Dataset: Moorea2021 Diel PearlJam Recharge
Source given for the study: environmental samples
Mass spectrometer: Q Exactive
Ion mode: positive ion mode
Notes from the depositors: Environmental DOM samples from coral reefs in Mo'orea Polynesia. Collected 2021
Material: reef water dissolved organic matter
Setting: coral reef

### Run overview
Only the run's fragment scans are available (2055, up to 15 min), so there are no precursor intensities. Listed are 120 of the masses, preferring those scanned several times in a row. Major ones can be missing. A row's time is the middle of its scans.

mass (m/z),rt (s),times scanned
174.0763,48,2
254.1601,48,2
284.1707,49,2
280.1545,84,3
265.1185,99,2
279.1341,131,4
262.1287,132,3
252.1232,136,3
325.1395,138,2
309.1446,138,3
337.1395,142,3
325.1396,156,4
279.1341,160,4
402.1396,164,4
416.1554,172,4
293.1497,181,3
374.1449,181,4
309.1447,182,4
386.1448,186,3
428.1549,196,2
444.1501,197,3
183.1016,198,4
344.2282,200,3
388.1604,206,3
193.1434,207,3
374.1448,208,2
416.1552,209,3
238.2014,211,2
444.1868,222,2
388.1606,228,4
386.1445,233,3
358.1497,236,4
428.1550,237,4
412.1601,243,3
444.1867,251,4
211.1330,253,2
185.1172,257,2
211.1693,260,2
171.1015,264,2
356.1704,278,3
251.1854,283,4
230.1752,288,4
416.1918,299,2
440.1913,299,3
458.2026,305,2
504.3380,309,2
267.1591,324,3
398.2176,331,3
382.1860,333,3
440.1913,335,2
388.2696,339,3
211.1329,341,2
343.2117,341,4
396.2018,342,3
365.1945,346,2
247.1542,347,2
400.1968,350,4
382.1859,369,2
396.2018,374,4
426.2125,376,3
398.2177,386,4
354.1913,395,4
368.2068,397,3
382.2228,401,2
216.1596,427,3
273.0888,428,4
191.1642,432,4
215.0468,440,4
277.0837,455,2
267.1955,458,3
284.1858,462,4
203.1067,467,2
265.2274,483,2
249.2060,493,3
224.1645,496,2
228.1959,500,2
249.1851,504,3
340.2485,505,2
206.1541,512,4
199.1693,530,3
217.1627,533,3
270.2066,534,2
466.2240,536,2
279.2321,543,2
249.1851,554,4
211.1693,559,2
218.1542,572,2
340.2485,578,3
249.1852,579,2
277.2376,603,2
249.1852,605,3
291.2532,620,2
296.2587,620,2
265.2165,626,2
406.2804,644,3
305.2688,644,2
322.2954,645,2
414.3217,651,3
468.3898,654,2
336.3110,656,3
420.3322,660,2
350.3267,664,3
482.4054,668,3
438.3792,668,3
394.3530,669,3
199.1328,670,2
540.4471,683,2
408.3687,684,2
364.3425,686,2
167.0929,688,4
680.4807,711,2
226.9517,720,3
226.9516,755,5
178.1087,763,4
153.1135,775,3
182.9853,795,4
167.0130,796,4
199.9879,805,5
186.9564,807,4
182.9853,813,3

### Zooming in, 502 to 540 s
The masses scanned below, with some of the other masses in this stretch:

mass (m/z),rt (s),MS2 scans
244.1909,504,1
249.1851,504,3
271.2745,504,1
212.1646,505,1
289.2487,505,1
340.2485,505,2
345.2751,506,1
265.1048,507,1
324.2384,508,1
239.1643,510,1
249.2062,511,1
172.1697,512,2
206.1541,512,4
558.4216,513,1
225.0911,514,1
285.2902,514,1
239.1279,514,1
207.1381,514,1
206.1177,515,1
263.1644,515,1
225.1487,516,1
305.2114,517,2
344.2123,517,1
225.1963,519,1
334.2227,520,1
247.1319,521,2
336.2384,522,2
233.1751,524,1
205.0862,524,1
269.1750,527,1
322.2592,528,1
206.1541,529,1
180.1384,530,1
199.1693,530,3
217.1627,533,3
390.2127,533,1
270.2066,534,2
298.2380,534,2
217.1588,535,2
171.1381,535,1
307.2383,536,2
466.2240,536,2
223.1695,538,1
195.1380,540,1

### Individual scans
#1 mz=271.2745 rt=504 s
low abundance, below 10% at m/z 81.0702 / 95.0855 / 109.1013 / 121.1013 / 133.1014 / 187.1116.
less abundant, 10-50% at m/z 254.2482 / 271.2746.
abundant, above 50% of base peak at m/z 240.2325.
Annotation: Tentatively N-[3-(methylamino)propyl]dodecanamide, CCCCCCCCCCCC(=O)NCCCNC or a related isomer (C16H34N2O, [M+H]+).

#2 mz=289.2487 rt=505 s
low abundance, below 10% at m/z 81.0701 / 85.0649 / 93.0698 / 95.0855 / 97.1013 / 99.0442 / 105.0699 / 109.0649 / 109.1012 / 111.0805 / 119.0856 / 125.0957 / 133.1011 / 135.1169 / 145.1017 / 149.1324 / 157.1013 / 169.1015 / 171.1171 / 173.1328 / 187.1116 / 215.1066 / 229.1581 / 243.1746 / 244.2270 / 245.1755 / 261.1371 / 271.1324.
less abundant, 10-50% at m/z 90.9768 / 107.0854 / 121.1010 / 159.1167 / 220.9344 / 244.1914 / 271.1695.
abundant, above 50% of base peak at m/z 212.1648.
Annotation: Ion formula probably C15H33N2O3+.

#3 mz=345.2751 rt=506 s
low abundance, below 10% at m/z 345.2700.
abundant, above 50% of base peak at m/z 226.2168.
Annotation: Likely formula C18H36N2O4 ([M+H]+, ion C18H37N2O4+). Class: Carboxylic acids and derivatives.
Candidates for C18H36N2O4 [M+H]+, with the chance of each: CCCCCCCCCCCC(=O)NCCN(CCO)CC(=O)O 0.41 | something else 0.59

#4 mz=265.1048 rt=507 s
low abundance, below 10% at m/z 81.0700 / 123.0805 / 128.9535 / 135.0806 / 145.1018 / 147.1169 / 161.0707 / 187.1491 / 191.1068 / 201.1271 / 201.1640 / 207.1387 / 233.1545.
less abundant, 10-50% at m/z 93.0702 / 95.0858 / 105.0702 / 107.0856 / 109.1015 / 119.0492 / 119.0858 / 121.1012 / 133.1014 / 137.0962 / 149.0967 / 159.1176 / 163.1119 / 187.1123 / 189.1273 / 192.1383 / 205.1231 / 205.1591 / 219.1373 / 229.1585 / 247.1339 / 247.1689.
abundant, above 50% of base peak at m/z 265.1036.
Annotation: The ion is C12H18NaO5+. Another ion of the same compound would help confirm this.

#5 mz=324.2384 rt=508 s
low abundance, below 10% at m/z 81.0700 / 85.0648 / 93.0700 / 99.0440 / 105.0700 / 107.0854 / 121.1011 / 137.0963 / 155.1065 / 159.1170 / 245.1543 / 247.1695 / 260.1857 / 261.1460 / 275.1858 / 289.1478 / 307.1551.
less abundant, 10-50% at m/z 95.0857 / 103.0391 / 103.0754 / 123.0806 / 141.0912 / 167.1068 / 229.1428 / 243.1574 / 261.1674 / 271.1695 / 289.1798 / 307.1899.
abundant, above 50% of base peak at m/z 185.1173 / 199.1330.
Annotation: Likely formula C15H30O6 ([M+NH4]+, ion C15H34NO6+). Much of the strong signal is not assigned to this ion.

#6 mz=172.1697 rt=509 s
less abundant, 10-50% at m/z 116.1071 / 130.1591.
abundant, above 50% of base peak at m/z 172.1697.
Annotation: Likely formula C10H21NO ([M+H]+, ion C10H22NO+). Class: Carboxylic acids and derivatives.
Candidates for C10H21NO [M+H]+, with the chance of each: N,N-Dibutylacetamide, CCCCN(CCCC)C(C)=O 0.39 | something else 0.61

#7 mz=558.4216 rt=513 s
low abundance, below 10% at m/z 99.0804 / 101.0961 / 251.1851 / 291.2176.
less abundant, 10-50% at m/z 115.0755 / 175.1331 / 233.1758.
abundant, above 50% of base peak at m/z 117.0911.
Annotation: [M+NH4]+ of C27H56O10; best candidate, uncertain: PPG (9), CC(O)COC(C)COC(C)COC(C)COC(C)COC(C)COC(C)COC(C)COC(C)CO. Class: Organooxygen compounds.
Candidates for C27H56O10 [M+NH4]+, with the chance of each: PPG (9), CC(O)COC(C)COC(C)COC(C)COC(C)COC(C)COC(C)COC(C)COC(C)CO 0.67 | something else 0.33

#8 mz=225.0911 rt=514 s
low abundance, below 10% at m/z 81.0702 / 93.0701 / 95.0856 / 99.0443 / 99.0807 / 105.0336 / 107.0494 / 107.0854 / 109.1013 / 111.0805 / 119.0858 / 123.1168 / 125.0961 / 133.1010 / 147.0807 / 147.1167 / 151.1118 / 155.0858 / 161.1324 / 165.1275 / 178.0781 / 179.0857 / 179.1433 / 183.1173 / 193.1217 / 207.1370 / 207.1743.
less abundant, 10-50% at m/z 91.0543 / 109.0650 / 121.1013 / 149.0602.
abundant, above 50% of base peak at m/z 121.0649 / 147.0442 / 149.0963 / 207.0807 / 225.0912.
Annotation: The ion is C15H13O2+.

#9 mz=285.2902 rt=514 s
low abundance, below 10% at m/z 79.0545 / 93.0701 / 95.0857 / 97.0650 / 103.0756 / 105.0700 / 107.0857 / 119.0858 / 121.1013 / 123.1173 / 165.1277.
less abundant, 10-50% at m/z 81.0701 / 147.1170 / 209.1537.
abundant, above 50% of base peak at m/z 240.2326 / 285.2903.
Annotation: [M+H]+ of C17H36N2O; probably N-[3-(Dimethylamino)propyl]dodecanamide, CCCCCCCCCCCC(=O)NCCCN(C)C or a near isomer.
Candidates for C17H36N2O [M+H]+, with the chance of each: N-[3-(Dimethylamino)propyl]dodecanamide, CCCCCCCCCCCC(=O)NCCCN(C)C 0.28 | something else 0.72

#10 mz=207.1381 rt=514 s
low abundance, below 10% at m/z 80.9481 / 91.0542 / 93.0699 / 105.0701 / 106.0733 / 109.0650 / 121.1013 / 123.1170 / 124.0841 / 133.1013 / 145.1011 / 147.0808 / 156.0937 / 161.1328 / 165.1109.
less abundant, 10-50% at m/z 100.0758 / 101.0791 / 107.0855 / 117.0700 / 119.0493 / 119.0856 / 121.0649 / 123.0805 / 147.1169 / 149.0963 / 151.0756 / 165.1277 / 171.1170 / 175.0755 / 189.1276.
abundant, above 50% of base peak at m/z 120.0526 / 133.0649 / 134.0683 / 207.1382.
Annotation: Likely formula C13H18O2 ([M+H]+, ion C13H19O2+).

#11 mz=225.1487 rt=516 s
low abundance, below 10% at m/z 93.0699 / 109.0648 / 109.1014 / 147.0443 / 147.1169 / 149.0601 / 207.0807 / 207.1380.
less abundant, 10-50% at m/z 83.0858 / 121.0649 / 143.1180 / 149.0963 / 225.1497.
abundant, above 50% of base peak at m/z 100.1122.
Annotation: The ion is C13H21O3+. This scan alone may not settle the call.

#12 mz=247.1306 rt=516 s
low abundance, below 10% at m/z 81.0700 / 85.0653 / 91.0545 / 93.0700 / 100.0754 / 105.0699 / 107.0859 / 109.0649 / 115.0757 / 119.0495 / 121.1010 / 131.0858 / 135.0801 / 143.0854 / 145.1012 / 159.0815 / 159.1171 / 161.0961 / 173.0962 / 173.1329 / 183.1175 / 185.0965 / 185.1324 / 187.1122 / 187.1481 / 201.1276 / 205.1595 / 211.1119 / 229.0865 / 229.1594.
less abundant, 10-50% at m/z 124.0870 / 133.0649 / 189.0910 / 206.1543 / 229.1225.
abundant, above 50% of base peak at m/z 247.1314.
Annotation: The ion is C13H20NaO3+. Another ion of the same compound would help confirm this.

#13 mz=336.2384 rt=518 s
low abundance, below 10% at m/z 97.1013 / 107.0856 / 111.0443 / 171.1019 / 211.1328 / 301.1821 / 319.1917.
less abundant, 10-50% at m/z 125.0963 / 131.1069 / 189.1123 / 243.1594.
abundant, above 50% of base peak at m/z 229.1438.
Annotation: Likely formula C16H30O6 ([M+NH4]+, ion C16H34NO6+). Much of the strong signal is not assigned to this ion.

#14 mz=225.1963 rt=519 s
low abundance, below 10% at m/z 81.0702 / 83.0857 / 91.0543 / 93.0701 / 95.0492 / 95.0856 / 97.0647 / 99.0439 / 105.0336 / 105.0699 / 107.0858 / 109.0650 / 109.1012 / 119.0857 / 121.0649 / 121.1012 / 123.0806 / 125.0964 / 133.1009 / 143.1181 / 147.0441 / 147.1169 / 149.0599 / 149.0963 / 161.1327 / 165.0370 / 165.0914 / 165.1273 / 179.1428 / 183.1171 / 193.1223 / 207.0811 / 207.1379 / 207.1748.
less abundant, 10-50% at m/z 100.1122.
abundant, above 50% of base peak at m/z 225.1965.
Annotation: Tentatively Dicyclohexylurea, O=C(NC1CCCCC1)NC1CCCCC1 or a related isomer (C13H24N2O, [M+H]+).
Candidates for C13H24N2O [M+H]+, with the chance of each: Dicyclohexylurea, O=C(NC1CCCCC1)NC1CCCCC1 0.13 | something else 0.87

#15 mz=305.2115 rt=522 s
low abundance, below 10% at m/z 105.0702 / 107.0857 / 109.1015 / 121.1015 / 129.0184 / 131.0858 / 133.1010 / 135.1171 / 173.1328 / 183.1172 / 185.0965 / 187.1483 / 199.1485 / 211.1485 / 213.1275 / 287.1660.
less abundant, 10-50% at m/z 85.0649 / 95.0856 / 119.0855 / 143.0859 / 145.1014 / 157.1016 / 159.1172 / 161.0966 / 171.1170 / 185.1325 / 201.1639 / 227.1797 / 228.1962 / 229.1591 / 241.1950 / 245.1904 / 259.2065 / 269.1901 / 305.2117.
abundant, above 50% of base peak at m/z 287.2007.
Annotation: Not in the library, but it fragments like androstanedione (CC12CCC3C(CCC4CC(=O)CCC43C)C1CCC2=O) offset by +15.9949 = +O. That gives C19H28O3 ([M+H]+). Treat the relationship as a lead only.

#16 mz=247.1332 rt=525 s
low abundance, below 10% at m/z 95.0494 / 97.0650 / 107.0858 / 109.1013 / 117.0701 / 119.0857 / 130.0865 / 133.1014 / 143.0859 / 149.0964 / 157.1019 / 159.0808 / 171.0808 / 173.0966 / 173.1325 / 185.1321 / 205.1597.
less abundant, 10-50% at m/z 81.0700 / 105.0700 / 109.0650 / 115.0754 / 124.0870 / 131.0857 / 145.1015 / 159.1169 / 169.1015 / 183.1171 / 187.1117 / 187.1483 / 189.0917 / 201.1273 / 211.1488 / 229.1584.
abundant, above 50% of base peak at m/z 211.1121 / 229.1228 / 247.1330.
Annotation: The ion is C15H19O3+.

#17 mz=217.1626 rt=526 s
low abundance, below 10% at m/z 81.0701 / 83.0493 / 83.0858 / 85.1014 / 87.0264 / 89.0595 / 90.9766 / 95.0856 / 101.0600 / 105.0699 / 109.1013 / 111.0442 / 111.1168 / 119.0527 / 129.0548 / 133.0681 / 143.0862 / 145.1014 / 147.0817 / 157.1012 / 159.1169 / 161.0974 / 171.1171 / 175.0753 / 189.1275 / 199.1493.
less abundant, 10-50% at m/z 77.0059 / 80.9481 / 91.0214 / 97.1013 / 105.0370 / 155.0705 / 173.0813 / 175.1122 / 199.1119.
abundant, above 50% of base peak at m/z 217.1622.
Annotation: Ion formula probably C12H25OS+. This spectrum alone may not be enough to confirm it.

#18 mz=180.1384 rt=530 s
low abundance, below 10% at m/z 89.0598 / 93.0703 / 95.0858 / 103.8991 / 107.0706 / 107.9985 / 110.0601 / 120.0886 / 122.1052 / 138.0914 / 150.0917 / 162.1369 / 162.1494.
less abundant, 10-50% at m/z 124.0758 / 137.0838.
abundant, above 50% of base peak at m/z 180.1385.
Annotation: The ion is C11H18NO+.

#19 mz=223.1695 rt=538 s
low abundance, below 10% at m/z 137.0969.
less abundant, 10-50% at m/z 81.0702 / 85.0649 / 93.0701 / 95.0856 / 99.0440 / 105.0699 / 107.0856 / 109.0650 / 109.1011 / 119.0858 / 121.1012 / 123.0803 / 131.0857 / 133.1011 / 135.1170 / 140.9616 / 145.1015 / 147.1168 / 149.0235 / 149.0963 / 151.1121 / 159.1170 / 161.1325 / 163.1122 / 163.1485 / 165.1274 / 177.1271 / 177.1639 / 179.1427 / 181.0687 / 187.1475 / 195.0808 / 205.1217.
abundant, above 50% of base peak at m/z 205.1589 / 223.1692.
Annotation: The ion is C14H23O2+.

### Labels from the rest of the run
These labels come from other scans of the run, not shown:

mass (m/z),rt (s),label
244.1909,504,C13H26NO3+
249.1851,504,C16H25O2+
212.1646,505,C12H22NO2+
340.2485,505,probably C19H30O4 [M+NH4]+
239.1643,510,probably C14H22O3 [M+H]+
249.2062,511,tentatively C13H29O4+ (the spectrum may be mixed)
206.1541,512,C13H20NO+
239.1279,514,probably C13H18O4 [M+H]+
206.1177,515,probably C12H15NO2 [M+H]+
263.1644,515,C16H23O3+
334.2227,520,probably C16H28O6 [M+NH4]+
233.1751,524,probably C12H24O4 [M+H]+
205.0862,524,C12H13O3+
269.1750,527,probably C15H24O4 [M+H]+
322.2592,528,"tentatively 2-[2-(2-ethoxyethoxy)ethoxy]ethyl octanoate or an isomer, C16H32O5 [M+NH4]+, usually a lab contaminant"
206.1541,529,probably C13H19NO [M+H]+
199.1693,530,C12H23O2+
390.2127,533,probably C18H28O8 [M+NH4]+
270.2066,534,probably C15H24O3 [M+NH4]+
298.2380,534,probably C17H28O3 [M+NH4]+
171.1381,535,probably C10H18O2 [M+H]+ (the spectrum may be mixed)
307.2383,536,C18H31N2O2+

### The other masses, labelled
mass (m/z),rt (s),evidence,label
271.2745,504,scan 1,"tentatively N-[3-(methylamino)propyl]dodecanamide or an isomer, C16H34N2O [M+H]+, usually a lab contaminant"
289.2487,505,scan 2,tentatively C15H33N2O3+
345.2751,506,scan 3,probably C18H36N2O4 [M+H]+
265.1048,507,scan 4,probably C12H18NaO5+
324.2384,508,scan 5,probably C15H30O6 [M+NH4]+ (the spectrum may be mixed)
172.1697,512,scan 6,probably C10H21NO [M+H]+
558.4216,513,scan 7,"tentatively PPG (9), C27H56O10 [M+NH4]+, usually a lab contaminant"
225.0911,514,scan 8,C15H13O2+
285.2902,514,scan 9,"likely N-[3-(Dimethylamino)propyl]dodecanamide or an isomer, C17H36N2O [M+H]+, usually a lab contaminant"
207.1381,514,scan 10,probably C13H18O2 [M+H]+
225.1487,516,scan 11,probably C13H21O3+
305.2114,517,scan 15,probably C19H28O3 [M+H]+
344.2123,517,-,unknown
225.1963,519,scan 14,"tentatively Dicyclohexylurea or an isomer, C13H24N2O [M+H]+, usually a lab contaminant"
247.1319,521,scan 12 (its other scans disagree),probably C13H20NaO3+
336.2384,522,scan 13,probably C16H30O6 [M+NH4]+ (the spectrum may be mixed)
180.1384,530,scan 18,C11H18NO+
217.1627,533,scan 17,tentatively C12H25OS+
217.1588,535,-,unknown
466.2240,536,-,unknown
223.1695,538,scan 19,C14H23O2+
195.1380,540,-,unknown